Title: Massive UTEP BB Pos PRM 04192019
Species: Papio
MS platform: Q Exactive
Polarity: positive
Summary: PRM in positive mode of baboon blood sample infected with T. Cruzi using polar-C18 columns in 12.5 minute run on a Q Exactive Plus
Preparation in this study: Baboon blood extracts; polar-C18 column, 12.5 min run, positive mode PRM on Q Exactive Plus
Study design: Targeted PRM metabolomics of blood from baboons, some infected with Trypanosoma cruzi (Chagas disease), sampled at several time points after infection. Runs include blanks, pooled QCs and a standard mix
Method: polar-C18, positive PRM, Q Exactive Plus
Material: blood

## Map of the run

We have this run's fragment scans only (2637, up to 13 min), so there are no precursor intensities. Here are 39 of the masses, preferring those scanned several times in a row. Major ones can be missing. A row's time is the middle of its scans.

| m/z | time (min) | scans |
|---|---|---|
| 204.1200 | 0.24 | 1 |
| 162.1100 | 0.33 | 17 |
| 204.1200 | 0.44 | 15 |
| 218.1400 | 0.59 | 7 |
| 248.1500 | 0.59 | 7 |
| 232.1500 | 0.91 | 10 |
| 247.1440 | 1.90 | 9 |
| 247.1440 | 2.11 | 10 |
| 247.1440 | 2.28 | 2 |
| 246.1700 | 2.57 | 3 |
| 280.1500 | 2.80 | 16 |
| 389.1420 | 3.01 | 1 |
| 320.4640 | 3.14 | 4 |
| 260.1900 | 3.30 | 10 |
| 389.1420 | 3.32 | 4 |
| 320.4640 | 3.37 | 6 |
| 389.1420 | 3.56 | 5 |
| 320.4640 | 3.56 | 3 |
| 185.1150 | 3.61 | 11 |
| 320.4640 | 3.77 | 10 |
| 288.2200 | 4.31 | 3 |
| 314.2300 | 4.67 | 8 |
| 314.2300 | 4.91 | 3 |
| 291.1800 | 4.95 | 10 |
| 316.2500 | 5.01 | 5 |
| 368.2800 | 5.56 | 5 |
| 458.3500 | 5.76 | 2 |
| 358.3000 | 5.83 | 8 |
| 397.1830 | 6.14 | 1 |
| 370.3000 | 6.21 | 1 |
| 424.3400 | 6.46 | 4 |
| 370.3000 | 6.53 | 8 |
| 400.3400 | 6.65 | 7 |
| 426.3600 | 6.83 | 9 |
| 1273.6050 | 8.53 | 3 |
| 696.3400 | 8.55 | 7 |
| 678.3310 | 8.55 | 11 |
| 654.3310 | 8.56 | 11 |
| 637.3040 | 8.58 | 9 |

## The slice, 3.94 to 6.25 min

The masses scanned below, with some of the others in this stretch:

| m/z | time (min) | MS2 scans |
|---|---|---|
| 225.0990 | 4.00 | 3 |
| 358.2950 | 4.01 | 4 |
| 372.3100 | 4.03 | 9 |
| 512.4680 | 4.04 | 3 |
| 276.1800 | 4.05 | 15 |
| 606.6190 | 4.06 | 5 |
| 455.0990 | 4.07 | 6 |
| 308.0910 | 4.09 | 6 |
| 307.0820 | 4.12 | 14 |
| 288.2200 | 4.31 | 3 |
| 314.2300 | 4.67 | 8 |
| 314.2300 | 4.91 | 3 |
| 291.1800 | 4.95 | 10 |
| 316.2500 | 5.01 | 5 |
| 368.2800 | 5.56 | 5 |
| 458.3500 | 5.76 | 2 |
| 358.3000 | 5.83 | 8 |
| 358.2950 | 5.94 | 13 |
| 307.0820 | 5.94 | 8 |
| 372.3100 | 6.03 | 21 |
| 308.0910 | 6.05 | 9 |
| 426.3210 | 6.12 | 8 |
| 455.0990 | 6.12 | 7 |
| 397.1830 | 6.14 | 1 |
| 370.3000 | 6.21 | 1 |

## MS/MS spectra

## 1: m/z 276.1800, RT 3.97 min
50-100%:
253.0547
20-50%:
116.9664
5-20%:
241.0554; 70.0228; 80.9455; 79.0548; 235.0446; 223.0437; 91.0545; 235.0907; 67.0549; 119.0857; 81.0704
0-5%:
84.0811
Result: Ion formula probably C13H26NO5+. This spectrum alone may not be enough to confirm it. Much of the strong signal is not assigned to this ion.

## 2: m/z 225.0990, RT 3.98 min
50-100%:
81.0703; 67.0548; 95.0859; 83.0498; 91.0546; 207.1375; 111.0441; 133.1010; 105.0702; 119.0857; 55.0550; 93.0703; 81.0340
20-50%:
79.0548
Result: Low-mass fragments fit 119.0857 C9H11+, 105.0702 C8H9+, 95.0859 C7H11+, 93.0703 C7H9+, 91.0546 C7H7+, 81.0703 C6H9+, 79.0548 C6H7+, 67.0548 C5H7+, 55.0550 C4H7+. Commonly read as 91.0546 (benzyl or tropylium), though other structures fit. Candidate ion formulas, none certain: C9H13N4O3+ 0.18.

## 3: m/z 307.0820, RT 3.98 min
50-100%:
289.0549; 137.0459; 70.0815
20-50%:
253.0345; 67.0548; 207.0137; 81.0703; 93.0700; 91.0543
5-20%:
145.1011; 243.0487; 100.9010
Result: Ion formula probably C15H15O7+. A better scan would help confirm this. (p = 0.67).
Peak formulas, by exact mass:
  67.0548 C5H7+
  81.0703 C6H9+
  91.0543 C7H7+
  93.0700 C7H9+
  137.0459 C4H9O5+
  145.1011 C11H13+
  243.0487 C10H11O7+ (loss of C5H4)
  253.0345 C11H9O7+ (loss of C4H6)

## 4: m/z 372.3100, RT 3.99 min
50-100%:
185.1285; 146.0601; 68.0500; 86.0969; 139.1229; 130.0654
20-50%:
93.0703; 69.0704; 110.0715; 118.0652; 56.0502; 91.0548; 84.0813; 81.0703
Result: Ion formula probably C21H42NO4+. A better scan would help confirm this. (p = 0.78).
Peak formulas, by exact mass:
  56.0502 C3H6N+
  68.0500 C4H6N+
  69.0704 C5H9+
  81.0703 C6H9+
  84.0813 C5H10N+
  86.0969 C5H12N+
  91.0548 C7H7+
  93.0703 C7H9+
  118.0652 C8H8N+
  130.0654 C9H8N+

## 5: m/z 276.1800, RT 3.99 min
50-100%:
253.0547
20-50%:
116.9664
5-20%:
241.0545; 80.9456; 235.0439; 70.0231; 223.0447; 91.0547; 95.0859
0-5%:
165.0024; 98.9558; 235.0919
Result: Low-mass fragments fit 95.0859 C7H11+, 91.0547 C7H7+.

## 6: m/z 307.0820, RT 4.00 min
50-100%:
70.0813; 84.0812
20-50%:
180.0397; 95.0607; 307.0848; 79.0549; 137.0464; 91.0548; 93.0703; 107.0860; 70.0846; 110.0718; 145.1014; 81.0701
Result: Low-mass fragments fit 145.1014 C11H13+, 107.0860 C8H11+, 95.0607 C5H7N2+, 93.0703 C7H9+, 91.0548 C7H7+, 84.0812 C5H10N+, 81.0701 C6H9+, 79.0549 C6H7+. Commonly read as 91.0548 (benzyl or tropylium), 84.0812 (lysine or pipecolate immonium), though other structures fit.

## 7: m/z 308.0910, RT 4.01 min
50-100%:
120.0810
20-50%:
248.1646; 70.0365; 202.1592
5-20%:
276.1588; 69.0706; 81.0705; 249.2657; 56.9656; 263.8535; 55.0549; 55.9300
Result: Low-mass fragments fit 120.0810 C8H10N+, 81.0705 C6H9+, 69.0706 C5H9+, 55.0549 C4H7+. Commonly read as 120.0810 (phenylalanine immonium), though other structures fit.

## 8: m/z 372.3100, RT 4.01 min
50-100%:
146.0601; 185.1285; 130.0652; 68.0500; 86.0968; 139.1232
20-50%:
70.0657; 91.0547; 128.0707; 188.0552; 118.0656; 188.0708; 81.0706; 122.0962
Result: Ion formula probably C21H42NO4+. A better scan would help confirm this. (p = 0.78).
Peak formulas, by exact mass:
  68.0500 C4H6N+
  70.0657 C4H8N+
  81.0706 C6H9+
  86.0968 C5H12N+
  91.0547 C7H7+
  118.0656 C8H8N+
  122.0962 C8H12N+
  128.0707 C6H10NO2+
  130.0652 C9H8N+

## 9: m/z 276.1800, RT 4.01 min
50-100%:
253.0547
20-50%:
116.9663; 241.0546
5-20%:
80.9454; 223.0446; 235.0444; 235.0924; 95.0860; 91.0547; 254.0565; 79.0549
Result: Low-mass fragments fit 95.0860 C7H11+, 91.0547 C7H7+, 79.0549 C6H7+.

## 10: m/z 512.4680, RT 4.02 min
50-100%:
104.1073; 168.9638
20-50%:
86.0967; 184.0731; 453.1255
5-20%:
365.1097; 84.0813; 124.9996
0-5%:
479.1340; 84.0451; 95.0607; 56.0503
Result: Low-mass fragments fit 104.1073 C5H14NO+, 86.0967 C5H12N+, 84.0813 C5H10N+. Commonly read as 104.1073 (choline), though other structures fit.

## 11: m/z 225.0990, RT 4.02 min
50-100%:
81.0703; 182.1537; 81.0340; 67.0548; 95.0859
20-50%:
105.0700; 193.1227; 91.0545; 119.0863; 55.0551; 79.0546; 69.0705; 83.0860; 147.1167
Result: Low-mass fragments fit 119.0863 C9H11+, 105.0700 C8H9+, 95.0859 C7H11+, 91.0545 C7H7+, 83.0860 C6H11+, 81.0703 C6H9+, 79.0546 C6H7+, 69.0705 C5H9+, 67.0548 C5H7+, 55.0551 C4H7+. Commonly read as 91.0545 (benzyl or tropylium), though other structures fit.

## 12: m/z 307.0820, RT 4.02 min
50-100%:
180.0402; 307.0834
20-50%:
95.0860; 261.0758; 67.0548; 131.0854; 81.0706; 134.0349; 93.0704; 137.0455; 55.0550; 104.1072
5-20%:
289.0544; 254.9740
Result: Ion formula probably C15H15O7+. A better scan would help confirm this.

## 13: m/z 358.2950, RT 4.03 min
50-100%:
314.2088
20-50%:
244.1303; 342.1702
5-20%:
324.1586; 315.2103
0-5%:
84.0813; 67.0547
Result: Ion formula probably C20H40NO4+. A better scan would help confirm this. Much of the strong signal is not assigned to this ion.

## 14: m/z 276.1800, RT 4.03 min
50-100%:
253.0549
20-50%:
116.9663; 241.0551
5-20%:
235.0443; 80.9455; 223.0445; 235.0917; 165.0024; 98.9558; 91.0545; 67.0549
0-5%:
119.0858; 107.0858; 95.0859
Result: Ion formula probably C13H26NO5+. This spectrum alone may not be enough to confirm it. Much of the strong signal is not assigned to this ion.

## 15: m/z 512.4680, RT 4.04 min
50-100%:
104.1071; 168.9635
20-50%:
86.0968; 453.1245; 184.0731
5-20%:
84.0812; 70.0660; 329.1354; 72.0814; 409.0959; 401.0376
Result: Low-mass fragments fit 104.1071 C5H14NO+, 86.0968 C5H12N+, 84.0812 C5H10N+, 72.0814 C4H10N+, 70.0660 C4H8N+. Commonly read as 104.1071 (choline), though other structures fit.

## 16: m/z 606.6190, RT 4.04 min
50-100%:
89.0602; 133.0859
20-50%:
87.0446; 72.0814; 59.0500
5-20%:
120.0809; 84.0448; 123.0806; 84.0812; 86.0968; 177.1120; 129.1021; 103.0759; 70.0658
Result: Low-mass fragments fit 120.0809 C8H10N+, 89.0602 C4H9O2+, 87.0446 C4H7O2+, 86.0968 C5H12N+, 84.0812 C5H10N+, 84.0448 C4H6NO+, 72.0814 C4H10N+, 70.0658 C4H8N+, 59.0500 C3H7O+. Commonly read as 89.0602 (polyethylene glycol unit), though other structures fit.

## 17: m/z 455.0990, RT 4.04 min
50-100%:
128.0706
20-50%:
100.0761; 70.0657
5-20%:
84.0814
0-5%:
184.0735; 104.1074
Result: Low-mass fragments fit 84.0814 C5H10N+, 70.0657 C4H8N+. Commonly read as 70.0657 (proline immonium), though other structures fit.

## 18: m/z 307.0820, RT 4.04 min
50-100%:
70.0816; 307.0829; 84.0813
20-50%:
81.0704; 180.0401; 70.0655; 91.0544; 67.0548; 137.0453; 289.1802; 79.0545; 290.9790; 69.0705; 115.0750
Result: Ion formula probably C16H11N4O3+. A better scan would help confirm this.

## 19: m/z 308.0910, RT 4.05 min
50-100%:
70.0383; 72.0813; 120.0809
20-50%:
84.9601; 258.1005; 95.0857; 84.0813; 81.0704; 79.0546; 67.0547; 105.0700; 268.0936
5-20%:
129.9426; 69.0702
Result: Low-mass fragments fit 120.0809 C8H10N+, 105.0700 C8H9+, 95.0857 C7H11+, 84.0813 C5H10N+, 81.0704 C6H9+, 79.0546 C6H7+, 72.0813 C4H10N+, 69.0702 C5H9+, 67.0547 C5H7+. Commonly read as 120.0809 (phenylalanine immonium), 84.0813 (lysine or pipecolate immonium), though other structures fit.

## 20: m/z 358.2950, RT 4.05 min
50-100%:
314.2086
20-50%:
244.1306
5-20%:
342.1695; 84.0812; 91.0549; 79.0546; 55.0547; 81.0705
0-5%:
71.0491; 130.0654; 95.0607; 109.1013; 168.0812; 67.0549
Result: Ion formula probably C20H40NO4+. A better scan would help confirm this. Much of the strong signal is not assigned to this ion.

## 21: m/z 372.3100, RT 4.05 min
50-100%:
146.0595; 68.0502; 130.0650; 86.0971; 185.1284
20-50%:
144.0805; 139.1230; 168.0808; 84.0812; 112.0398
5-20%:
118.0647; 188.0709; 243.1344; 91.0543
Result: Ion formula probably C21H42NO4+. A better scan would help confirm this. (p = 0.81).
Peak formulas, by exact mass:
  68.0502 C4H6N+
  84.0812 C5H10N+
  86.0971 C5H12N+
  91.0543 C7H7+
  112.0398 C5H6NO2+
  118.0647 C8H8N+
  130.0650 C9H8N+
  144.0805 C10H10N+

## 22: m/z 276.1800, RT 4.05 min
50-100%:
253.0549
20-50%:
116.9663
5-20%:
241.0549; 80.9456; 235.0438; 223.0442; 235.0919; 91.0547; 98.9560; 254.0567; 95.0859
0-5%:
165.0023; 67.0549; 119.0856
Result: Low-mass fragments fit 95.0859 C7H11+, 91.0547 C7H7+.

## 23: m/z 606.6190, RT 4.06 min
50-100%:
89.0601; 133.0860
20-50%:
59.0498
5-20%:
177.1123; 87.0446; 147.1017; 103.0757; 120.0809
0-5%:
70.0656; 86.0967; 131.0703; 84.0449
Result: Low-mass fragments fit 120.0809 C8H10N+, 89.0601 C4H9O2+, 87.0446 C4H7O2+, 59.0498 C3H7O+. Commonly read as 89.0601 (polyethylene glycol unit), though other structures fit.

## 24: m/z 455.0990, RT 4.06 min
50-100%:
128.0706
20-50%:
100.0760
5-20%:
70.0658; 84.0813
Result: Low-mass fragments fit 84.0813 C5H10N+, 70.0658 C4H8N+.

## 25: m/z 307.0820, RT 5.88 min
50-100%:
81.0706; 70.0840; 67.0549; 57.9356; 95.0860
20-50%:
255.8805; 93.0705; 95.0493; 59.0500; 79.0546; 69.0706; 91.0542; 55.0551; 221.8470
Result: Ion formula probably C16H11N4O3+. This spectrum alone may not be enough to confirm it.

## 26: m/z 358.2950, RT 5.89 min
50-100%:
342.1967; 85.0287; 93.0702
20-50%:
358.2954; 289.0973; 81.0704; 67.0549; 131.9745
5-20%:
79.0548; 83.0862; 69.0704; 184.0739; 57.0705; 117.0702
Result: Ion formula C20H40NO4+; adduct and structure open. A better scan would help confirm this. (p = 0.93).
Peak formulas, by exact mass:
  57.0705 C4H9+
  67.0549 C5H7+
  69.0704 C5H9+
  79.0548 C6H7+
  81.0704 C6H9+
  83.0862 C6H11+
  85.0287 C4H5O2+
  93.0702 C7H9+
  117.0702 C9H9+
  358.2954 C20H40NO4+ precursor

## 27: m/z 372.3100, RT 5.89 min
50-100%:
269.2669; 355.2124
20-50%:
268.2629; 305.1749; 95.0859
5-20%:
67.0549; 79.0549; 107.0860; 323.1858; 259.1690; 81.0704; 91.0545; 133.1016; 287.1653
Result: Ion formula C21H42NO4+; adduct and structure open. A better scan would help confirm this.

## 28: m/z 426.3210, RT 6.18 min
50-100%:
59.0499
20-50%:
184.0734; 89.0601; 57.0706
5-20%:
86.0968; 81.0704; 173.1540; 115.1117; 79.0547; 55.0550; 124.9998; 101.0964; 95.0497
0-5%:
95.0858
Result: Low-mass fragments fit 89.0601 C4H9O2+, 86.0968 C5H12N+, 81.0704 C6H9+, 79.0547 C6H7+, 59.0499 C3H7O+, 57.0706 C4H9+, 55.0550 C4H7+. Commonly read as 89.0601 (polyethylene glycol unit), though other structures fit.

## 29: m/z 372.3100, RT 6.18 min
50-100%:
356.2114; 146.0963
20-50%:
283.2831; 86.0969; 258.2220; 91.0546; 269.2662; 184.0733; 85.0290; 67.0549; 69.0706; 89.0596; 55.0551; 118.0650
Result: Ion formula probably C21H42NO4+. A better scan would help confirm this. (p = 0.88).
Peak formulas, by exact mass:
  55.0551 C4H7+
  67.0549 C5H7+
  69.0706 C5H9+
  85.0290 C4H5O2+
  86.0969 C5H12N+
  91.0546 C7H7+
  118.0650 C8H8N+
  146.0963 C10H12N+
  258.2220 C18H28N+

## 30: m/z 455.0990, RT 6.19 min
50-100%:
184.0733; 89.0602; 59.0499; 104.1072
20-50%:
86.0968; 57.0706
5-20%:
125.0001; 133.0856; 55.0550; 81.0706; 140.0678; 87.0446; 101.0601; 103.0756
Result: Low-mass fragments fit 104.1072 C5H14NO+, 89.0602 C4H9O2+, 87.0446 C4H7O2+, 86.0968 C5H12N+, 81.0706 C6H9+, 59.0499 C3H7O+, 57.0706 C4H9+, 55.0550 C4H7+. Commonly read as 104.1072 (choline), 89.0602 (polyethylene glycol unit), though other structures fit.

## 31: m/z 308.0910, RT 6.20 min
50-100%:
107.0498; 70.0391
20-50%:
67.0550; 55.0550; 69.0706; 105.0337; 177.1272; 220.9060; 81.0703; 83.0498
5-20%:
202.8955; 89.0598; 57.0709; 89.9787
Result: Low-mass fragments fit 89.0598 C4H9O2+, 81.0703 C6H9+, 70.0391 C2H4N3+, 69.0706 C5H9+, 67.0550 C5H7+, 57.0709 C4H9+, 55.0550 C4H7+. Commonly read as 89.0598 (polyethylene glycol unit), though other structures fit. Candidate ion formulas, none certain: C10H18N3O6S+ 0.16.

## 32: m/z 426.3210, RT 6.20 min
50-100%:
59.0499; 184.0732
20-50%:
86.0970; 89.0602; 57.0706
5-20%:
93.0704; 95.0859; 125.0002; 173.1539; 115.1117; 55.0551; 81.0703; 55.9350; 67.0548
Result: Low-mass fragments fit 95.0859 C7H11+, 93.0704 C7H9+, 89.0602 C4H9O2+, 86.0970 C5H12N+, 81.0703 C6H9+, 67.0548 C5H7+, 59.0499 C3H7O+, 57.0706 C4H9+, 55.0551 C4H7+. Commonly read as 89.0602 (polyethylene glycol unit), though other structures fit.

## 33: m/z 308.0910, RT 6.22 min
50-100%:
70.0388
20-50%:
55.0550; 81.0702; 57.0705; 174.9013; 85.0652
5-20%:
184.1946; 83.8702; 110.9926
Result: Low-mass fragments fit 81.0702 C6H9+, 70.0388 C2H4N3+, 57.0705 C4H9+, 55.0550 C4H7+. Candidate ion formulas, none certain: C10H18N3O6S+ 0.17.

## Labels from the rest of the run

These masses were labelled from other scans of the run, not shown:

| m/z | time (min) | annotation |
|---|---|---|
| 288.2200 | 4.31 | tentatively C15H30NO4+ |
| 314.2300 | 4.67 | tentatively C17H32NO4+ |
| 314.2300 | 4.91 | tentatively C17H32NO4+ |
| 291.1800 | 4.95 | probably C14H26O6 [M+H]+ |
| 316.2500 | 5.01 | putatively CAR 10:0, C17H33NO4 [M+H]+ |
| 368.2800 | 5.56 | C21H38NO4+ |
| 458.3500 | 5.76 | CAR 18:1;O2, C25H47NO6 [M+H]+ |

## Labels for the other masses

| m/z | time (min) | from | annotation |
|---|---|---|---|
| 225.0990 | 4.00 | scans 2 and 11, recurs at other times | not assigned (perhaps background, or a peak's tail) |
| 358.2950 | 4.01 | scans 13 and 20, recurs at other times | tentatively C20H40NO4+ (the spectrum may be mixed) (perhaps background, or a peak's tail) |
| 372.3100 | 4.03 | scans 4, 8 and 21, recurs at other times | tentatively C21H42NO4+ (perhaps background, or a peak's tail) |
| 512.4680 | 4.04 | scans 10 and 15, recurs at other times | not assigned (perhaps background, or a peak's tail) |
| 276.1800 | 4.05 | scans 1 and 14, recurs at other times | tentatively C13H26NO5+ (the spectrum may be mixed) (perhaps background, or a peak's tail) |
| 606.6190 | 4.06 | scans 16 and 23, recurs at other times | not assigned (perhaps background, or a peak's tail) |
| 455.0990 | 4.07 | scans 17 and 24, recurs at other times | not assigned (perhaps background, or a peak's tail) |
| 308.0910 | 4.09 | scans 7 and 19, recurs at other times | not assigned (perhaps background, or a peak's tail) |
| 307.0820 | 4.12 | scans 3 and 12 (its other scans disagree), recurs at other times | tentatively C15H15O7+ (perhaps background, or a peak's tail) |
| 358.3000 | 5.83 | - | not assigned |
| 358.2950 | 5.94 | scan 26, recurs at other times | probably C20H40NO4+ (perhaps background, or a peak's tail) |
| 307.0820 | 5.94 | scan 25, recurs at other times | tentatively C16H11N4O3+ (perhaps background, or a peak's tail) |
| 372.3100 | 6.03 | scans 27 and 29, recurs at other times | probably C21H42NO4+ (perhaps background, or a peak's tail) |
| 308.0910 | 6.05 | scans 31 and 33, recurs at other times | not assigned (perhaps background, or a peak's tail) |
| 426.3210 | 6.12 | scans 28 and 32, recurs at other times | not assigned (perhaps background, or a peak's tail) |
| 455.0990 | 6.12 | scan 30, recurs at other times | not assigned (perhaps background, or a peak's tail) |
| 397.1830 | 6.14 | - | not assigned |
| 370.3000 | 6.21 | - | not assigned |